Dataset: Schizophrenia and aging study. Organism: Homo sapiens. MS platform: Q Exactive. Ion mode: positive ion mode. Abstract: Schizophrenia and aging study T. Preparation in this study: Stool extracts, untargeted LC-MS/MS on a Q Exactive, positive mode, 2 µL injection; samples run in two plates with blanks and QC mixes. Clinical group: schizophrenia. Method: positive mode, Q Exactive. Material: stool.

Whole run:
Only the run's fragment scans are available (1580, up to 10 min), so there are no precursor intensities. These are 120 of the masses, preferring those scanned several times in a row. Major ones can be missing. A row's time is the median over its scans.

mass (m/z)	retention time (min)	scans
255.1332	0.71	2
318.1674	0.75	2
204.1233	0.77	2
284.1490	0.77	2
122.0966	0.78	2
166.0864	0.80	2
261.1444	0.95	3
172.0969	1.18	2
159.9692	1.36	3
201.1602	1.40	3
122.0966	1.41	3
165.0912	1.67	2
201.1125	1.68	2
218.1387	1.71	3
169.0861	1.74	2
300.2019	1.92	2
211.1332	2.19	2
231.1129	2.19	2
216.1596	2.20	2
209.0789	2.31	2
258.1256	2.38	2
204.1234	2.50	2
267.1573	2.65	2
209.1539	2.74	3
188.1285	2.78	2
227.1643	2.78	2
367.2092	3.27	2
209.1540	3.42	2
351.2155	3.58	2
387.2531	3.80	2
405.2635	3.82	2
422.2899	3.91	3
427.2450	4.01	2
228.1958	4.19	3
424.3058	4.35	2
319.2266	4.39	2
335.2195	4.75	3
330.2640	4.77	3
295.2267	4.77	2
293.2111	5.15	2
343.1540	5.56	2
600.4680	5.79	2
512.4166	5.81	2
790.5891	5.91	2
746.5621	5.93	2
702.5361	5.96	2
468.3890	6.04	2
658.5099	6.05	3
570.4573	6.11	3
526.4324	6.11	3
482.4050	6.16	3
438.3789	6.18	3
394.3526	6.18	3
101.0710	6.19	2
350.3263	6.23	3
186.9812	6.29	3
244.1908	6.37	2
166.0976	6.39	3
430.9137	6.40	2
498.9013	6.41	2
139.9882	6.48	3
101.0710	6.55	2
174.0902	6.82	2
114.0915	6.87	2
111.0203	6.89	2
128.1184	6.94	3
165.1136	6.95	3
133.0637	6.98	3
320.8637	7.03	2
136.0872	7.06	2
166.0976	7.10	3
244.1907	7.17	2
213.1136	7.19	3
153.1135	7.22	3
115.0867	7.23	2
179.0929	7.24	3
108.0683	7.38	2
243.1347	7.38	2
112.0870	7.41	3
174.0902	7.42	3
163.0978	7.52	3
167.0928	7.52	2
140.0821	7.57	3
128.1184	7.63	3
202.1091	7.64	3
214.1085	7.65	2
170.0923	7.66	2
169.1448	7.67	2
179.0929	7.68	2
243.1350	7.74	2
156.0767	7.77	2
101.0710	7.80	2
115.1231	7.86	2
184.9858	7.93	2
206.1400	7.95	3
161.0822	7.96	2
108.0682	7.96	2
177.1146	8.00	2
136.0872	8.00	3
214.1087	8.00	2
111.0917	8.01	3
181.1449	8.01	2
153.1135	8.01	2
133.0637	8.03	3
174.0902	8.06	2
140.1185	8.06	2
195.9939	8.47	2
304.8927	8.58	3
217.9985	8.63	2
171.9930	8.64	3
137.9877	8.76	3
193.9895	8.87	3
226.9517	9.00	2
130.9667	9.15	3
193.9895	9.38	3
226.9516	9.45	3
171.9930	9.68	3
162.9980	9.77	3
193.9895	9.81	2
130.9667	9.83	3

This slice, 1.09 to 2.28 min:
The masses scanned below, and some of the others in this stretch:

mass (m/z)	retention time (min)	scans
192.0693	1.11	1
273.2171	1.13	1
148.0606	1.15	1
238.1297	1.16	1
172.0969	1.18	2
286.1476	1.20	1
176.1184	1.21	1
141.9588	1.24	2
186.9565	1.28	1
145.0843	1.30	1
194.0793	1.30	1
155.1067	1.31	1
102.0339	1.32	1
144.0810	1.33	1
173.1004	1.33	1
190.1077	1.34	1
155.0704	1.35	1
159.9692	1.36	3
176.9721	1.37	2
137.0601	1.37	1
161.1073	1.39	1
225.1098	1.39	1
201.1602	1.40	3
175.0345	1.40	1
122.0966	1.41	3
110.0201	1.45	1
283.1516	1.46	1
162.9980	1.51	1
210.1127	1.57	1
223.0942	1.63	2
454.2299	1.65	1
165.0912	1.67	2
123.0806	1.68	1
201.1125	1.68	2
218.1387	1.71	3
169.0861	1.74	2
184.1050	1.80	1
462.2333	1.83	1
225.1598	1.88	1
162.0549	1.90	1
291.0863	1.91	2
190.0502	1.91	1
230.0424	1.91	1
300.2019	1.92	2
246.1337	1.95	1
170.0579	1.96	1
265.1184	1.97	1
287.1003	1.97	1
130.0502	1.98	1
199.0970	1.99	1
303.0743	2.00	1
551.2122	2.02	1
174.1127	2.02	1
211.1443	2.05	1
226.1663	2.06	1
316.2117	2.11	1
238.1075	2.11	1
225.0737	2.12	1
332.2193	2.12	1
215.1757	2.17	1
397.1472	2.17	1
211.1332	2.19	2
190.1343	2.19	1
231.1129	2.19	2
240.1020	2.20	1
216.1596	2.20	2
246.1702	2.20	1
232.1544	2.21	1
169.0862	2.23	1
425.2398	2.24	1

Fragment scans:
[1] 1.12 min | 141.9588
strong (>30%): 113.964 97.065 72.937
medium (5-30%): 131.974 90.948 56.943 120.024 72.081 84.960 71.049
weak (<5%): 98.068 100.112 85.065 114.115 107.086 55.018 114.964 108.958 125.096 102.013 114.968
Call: Likely iron adduct ion: FeC3H4NO2+. (p = 0.97)

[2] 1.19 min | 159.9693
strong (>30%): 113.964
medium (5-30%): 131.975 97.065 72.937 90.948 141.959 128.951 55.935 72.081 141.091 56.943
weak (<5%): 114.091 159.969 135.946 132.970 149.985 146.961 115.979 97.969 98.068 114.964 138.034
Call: Likely inorganic or metal-containing ion. (p = 0.80)

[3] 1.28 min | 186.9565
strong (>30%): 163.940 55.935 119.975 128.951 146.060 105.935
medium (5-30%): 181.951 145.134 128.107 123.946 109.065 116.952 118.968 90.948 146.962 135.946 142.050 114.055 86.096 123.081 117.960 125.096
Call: Likely inorganic or metal-containing ion. (p = 0.80)

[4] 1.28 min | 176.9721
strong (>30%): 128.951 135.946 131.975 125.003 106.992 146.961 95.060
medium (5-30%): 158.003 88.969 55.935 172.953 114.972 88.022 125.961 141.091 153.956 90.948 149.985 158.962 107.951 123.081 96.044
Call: Likely inorganic or metal-containing ion. (p = 0.80)

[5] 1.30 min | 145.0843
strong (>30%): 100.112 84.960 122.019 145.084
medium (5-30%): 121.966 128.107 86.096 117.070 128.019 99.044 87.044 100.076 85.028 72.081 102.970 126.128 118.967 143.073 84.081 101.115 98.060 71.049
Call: Small ions: 100.076 C5H10NO+, 99.044 C5H7O2+, 98.060 C5H8NO+, 87.044 C4H7O2+, 85.028 C4H5O2+, 72.081 C4H10N+, 71.049 C4H7O+.

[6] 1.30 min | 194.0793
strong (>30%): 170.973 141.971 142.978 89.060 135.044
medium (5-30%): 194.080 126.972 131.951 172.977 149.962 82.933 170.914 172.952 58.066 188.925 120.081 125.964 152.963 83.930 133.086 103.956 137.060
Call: Tentative composition C8H13NNaO3+. Another ion of the same compound would help confirm this. Much of the strong signal is not assigned to this ion.

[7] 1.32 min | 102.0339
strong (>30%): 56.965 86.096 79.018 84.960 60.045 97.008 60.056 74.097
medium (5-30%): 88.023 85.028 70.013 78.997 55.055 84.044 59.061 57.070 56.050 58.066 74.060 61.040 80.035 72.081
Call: No confident match or formula.

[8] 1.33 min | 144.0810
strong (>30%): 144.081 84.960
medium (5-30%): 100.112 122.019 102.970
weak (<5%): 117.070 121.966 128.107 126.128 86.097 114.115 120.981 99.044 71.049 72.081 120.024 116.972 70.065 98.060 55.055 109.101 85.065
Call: Composition C10H10N+; not identified further. Another ion of the same compound would help confirm this.

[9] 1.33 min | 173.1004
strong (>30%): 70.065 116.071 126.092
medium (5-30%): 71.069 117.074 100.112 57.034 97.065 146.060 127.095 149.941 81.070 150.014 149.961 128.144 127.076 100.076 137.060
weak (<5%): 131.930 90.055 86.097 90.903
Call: Ion C8H14NO3+, likely [M+H]+ of C8H13NO3; structure open. What was isolated is the M+1 isotope of that ion. (p = 0.91)

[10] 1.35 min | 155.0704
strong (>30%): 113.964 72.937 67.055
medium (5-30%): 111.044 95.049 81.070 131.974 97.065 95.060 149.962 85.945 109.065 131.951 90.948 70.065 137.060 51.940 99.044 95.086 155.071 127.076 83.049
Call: Precursor loses H2O to 137.060, CH2O2 to 109.065, C2H4O2 to 95.049, C2H2O3 to 81.070. Small ions: 137.060 C8H9O2+, 127.076 C7H11O2+, 111.044 C6H7O2+, 109.065 C7H9O+, 99.044 C5H7O2+, 97.065 C6H9O+, 95.086 C7H11+, 95.060 C5H7N2+, 95.049 C6H7O+, 83.049 C5H7O+, 81.070 C6H9+, 67.055 C5H7+.

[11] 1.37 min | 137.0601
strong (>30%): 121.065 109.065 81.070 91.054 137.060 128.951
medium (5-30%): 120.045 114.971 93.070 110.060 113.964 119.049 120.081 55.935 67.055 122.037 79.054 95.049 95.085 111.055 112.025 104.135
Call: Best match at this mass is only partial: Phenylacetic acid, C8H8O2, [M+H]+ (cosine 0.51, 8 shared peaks). Tentative formulas, best first: C8H9O2+, score 0.88. Assuming C8H9O2+: assigned ions: 119.049 C8H7O+, 109.065 C7H9O+, 95.049 C6H7O+, 93.070 C7H9+, 91.054 C7H7+, 81.070 C6H9+, 79.054 C6H7+, 67.055 C5H7+. Precursor loses H2O to 119.049, CO to 109.065, CO2 to 93.070, CH2O2 to 91.054.

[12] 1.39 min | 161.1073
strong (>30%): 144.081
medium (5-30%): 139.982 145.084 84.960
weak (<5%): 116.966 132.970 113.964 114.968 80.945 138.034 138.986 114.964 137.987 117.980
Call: Ion C10H13N2+, likely [M+H]+ of C10H12N2; structure open. (p = 0.98). Likely class: Indoles and derivatives.
Fragment ions: 144.081 C10H10N+ loss of NH3
Candidates for C10H12N2 [M+H]+, with the chance of each: 0.38 Tryptamine, NCCc1c[nH]c2ccccc12; 0.03 1-(1H-indol-3-yl)ethanamine, CC(N)c1c[nH]c2ccccc12; 0.59 other

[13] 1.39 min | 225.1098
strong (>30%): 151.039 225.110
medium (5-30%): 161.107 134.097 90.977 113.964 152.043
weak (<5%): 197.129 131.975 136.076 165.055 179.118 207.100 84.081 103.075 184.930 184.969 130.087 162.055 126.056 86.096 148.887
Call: Tentative composition C10H18NaO4+. A better scan would help confirm this. Much of the strong signal is not assigned to this ion.

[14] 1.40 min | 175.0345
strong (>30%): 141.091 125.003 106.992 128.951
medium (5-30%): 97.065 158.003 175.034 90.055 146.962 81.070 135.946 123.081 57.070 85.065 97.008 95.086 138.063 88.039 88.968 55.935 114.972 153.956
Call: Small ions: 88.039 C3H6NO2+.

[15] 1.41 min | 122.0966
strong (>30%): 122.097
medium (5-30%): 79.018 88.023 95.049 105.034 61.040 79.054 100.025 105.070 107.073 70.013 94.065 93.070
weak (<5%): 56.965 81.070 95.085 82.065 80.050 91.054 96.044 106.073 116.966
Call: Tentative composition C8H12N+. A better scan would help confirm this.

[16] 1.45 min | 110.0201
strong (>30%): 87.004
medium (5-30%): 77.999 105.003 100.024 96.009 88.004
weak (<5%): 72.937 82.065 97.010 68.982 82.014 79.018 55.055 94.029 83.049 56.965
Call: Likely inorganic or metal-containing ion. (p = 0.65)

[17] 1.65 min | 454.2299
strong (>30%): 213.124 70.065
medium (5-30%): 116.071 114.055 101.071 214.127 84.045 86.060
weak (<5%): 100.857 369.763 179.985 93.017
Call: Ion C20H32N5O7+, likely [M+H]+ of C20H31N5O7; structure open. (p = 0.98). Likely class: Polypeptides.
Fragment ions: 213.124 C10H17N2O3+; 116.071 C5H10NO2+; 114.055 C5H8NO2+; 101.071 C4H9N2O+; 86.060 C4H8NO+; 84.045 C4H6NO+; 70.065 C4H8N+
Candidates for C20H31N5O7 [M+H]+, with the chance of each: 0.22 CC(=O)NC(C)C(=O)NC(CCC(N)=O)C(=O)N1CCCC1C(=O)N1CCCC1C(=O)O (in silico); 0.78 other

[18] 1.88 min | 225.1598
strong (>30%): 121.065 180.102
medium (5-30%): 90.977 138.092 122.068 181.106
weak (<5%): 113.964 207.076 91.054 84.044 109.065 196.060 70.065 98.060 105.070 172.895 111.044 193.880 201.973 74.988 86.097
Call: Ion C12H21N2O2+, likely [M+NH4]+ of C12H17NO2; structure open. (p = 0.82). Likely class: Phenols.
Fragment ions: 180.102 C10H14NO2+ loss of C2H7N; 138.092 C8H12NO+ loss of C4H9NO; 121.065 C8H9O+ loss of C4H12N2O

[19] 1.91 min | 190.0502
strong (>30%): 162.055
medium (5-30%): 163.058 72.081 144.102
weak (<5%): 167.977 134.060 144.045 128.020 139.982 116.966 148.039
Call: Ion C10H8NO3+, likely [M+H]+ of C10H7NO3; structure open. (p = 0.95).
Fragment ions: 162.055 C9H8NO2+ loss of CO

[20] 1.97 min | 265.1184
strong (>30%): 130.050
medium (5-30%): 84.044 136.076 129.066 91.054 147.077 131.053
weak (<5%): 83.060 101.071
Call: [M+H]+, C13H16N2O4, NC(=O)CCC(NC(=O)Cc1ccccc1)C(=O)O, Phenylacetylglutamine [level 2]. (Carboxylic acids and derivatives).
Fragment ions: 147.077 C5H11N2O3+ loss of C8H6O; 136.076 C8H10NO+ loss of C5H7NO3; 130.050 C5H8NO3+ loss of C8H9NO; 129.066 C5H9N2O2+ loss of C8H8O2; 101.071 C4H9N2O+ loss of C9H8O3; 91.054 C7H7+ benzyl/tropylium; 84.044 C4H6NO+ loss of C9H11NO3; 83.060 C4H7N2+ loss of C9H10O4

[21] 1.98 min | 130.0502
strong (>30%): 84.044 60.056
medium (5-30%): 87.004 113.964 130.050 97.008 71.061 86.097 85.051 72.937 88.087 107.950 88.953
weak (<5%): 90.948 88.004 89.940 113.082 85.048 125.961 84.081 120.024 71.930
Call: Composition C5H8NO3+; not identified further. May be an in-source fragment. (p = 0.91).
Fragment ions: 130.050 C5H8NO3+ precursor; 84.044 C4H6NO+ loss of CH2O2

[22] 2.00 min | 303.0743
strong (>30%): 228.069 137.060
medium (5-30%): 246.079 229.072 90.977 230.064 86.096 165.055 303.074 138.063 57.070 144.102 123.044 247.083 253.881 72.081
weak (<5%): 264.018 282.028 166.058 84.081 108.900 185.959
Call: Appears at about the same time as scan 20, and together they fit one molecule, C13H16N2O4, as [M+H]+ there and [M+K]+ here. The ion is then C13H16KN2O4+.

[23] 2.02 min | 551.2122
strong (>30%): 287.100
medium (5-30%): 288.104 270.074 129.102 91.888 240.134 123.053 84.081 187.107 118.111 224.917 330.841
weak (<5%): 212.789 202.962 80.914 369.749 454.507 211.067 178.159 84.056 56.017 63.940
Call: Elutes with scan 20, and together they fit one molecule, C13H16N2O4, as [M+H]+ there and [2M+Na]+ here. The ion is then C26H32N4NaO8+.
Fragment ions: 287.100 C13H16N2NaO4+; 270.074 C13H13NNaO4+; 240.134 C11H18N3O3+; 211.067 C4H11N4O6+; 187.107 C8H15N2O3+; 178.159 C12H20N+; 129.102 C6H13N2O+; 123.053 C4H8N2NaO+; 84.081 C5H10N+; 84.056 C3H6N3+

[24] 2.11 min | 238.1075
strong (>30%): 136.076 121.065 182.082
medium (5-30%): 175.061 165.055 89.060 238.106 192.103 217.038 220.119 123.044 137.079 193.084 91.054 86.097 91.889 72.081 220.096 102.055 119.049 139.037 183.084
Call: [M+H]+ of C12H15NO4; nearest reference CCC(=O)NC(Cc1ccc(O)cc1)C(=O)O, or a close isomer.
Fragment ions: 238.106 C12H16NO4+ precursor; 220.096 C12H14NO3+ loss of H2O; 192.103 C11H14NO2+ loss of CH2O2; 182.082 C9H12NO3+ loss of C3H4O; 165.055 C9H9O3+ loss of C3H7NO; 136.076 C8H10NO+ loss of C4H6O3; 123.044 C7H7O2+ loss of C5H9NO2; 121.065 C8H9O+ loss of C4H7NO3; 119.049 C8H7O+ loss of C4H9NO3; 91.054 C7H7+ loss of C5H9NO4; 89.060 C4H9O2+ loss of C8H7NO2; 86.097 C5H12N+ loss of C7H4O4; 72.081 C4H10N+ loss of C8H6O4

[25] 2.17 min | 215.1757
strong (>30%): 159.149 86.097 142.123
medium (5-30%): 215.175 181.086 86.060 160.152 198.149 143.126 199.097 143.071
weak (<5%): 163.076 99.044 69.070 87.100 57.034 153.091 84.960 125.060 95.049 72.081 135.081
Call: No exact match. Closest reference: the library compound, CCC(=O)NCCCCCNC(C)=O ([M+H]+ 201.1598), shifted by +14.0157 (+CH2). That gives C11H22N2O2 ([M+H]+). The scaffold is a hypothesis.
Fragment ions: 215.175 C11H23N2O2+ precursor; 198.149 C11H20NO2+ loss of NH3; 159.149 C8H19N2O+ loss of C3H4O; 142.123 C8H16NO+ loss of C3H7NO; 95.049 C6H7O+; 86.097 C5H12N+ loss of C6H11NO2; 86.060 C4H8NO+ loss of C7H15NO; 72.081 C4H10N+ loss of C7H13NO2; 69.070 C5H9+ loss of C6H14N2O2; 57.034 C3H5O+ loss of C8H18N2O

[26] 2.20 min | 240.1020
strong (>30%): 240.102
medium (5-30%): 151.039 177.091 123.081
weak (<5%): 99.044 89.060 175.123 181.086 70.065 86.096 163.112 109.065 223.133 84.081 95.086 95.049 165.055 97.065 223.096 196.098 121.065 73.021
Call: Small ions: 121.065 C8H9O+, 95.049 C6H7O+, 89.060 C4H9O2+, 86.096 C5H12N+, 84.081 C5H10N+, 70.065 C4H8N+. Often a marker: 89.060 (polyethylene glycol unit), 86.096 (leucine or isoleucine immonium), 84.081 (lysine or pipecolate immonium); isomers are possible.

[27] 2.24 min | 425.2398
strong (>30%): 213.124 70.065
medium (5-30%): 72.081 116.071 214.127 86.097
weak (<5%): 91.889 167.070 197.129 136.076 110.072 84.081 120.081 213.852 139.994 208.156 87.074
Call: Composition C20H33N4O6+; not identified further. (p = 0.99). Likely class: Polypeptides.
Fragment ions: 213.124 C10H17N2O3+; 116.071 C5H10NO2+; 86.097 C5H12N+; 72.081 C4H10N+; 70.065 C4H8N+

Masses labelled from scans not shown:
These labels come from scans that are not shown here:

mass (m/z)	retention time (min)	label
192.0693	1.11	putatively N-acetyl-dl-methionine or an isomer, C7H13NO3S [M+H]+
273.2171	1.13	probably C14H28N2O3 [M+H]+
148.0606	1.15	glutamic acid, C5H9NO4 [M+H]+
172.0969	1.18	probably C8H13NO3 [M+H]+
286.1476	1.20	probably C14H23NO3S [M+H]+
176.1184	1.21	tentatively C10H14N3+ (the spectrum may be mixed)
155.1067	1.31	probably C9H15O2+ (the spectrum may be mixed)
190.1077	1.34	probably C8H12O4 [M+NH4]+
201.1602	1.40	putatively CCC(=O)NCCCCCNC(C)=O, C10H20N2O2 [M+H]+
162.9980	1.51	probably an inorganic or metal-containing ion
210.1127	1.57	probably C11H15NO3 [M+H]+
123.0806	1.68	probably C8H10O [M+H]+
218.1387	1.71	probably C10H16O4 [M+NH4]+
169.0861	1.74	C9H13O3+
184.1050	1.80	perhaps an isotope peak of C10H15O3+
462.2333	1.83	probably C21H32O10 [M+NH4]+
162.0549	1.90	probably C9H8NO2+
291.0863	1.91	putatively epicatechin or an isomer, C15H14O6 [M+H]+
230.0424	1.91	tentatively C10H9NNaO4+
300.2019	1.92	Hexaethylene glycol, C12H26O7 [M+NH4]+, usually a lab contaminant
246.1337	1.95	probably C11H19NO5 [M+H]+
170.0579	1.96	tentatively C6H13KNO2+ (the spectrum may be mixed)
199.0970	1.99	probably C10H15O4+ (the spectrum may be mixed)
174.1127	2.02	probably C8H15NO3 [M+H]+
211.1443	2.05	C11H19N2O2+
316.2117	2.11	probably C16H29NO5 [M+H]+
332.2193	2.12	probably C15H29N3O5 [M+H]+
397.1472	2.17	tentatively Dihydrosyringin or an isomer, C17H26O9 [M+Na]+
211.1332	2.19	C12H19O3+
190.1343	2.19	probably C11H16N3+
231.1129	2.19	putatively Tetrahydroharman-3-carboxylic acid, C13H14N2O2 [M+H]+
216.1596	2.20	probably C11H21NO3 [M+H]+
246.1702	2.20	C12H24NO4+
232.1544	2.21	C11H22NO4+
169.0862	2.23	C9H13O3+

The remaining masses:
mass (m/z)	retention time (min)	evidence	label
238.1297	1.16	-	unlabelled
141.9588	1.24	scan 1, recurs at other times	probably an iron adduct ion (perhaps background, or a peak's tail)
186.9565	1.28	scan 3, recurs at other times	probably an inorganic or metal-containing ion (perhaps background, or a peak's tail)
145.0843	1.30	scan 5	unlabelled
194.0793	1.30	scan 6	tentatively C8H13NNaO3+ (the spectrum may be mixed)
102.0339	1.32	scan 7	unlabelled
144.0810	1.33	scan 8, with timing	probably [M+H-NH3]+ of the molecule that gives 161.1073 (C10H12N2)
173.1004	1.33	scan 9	perhaps an isotope peak of C8H14NO3+
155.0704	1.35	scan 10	unlabelled
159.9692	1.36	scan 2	probably an inorganic or metal-containing ion
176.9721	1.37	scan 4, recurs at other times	probably an inorganic or metal-containing ion (perhaps background, or a peak's tail)
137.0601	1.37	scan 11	unlabelled
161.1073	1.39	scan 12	probably C10H12N2 [M+H]+
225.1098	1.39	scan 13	tentatively C10H18NaO4+ (the spectrum may be mixed)
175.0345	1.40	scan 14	unlabelled
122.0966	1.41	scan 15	tentatively C8H12N+
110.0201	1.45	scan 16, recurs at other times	probably an inorganic or metal-containing ion (perhaps background, or a peak's tail)
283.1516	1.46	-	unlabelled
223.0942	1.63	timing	probably [M+Na]+ of the molecule that gives 218.1387 (C10H16O4)
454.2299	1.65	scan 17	probably C20H31N5O7 [M+H]+
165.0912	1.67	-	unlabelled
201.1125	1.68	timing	probably [M+H]+ of the molecule that gives 218.1387 (C10H16O4)
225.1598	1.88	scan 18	probably C12H17NO2 [M+NH4]+
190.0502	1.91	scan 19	probably C10H7NO3 [M+H]+
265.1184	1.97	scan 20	putatively Phenylacetylglutamine, C13H16N2O4 [M+H]+
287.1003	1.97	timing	probably [M+Na]+ of the molecule that gives 265.1184 (putatively Phenylacetylglutamine)
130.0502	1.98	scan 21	C5H8NO3+
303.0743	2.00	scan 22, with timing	probably [M+K]+ of the molecule that gives 265.1184 (putatively Phenylacetylglutamine)
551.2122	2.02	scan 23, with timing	probably [2M+Na]+ of the molecule that gives 265.1184 (putatively Phenylacetylglutamine)
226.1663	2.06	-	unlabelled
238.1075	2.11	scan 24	tentatively CCC(=O)NC(Cc1ccc(O)cc1)C(=O)O or an isomer, C12H15NO4 [M+H]+
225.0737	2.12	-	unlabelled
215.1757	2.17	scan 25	probably C11H22N2O2 [M+H]+
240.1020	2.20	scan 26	unlabelled
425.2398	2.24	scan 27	C20H33N4O6+

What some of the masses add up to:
- At 1.39 min, 2 masses probably come from one molecule, C10H12N2: 161.1073 [M+H]+ and 144.0810 [M+H-NH3]+.
- At 1.71 min, 3 masses probably come from one molecule, C10H16O4: 218.1387 [M+NH4]+, 201.1125 [M+H]+ and 223.0942 [M+Na]+.
- At 1.97 min, 4 masses probably come from one molecule, putatively Phenylacetylglutamine (C13H16N2O4): 265.1184 [M+H]+, 287.1003 [M+Na]+, 303.0743 [M+K]+ and 551.2122 [2M+Na]+.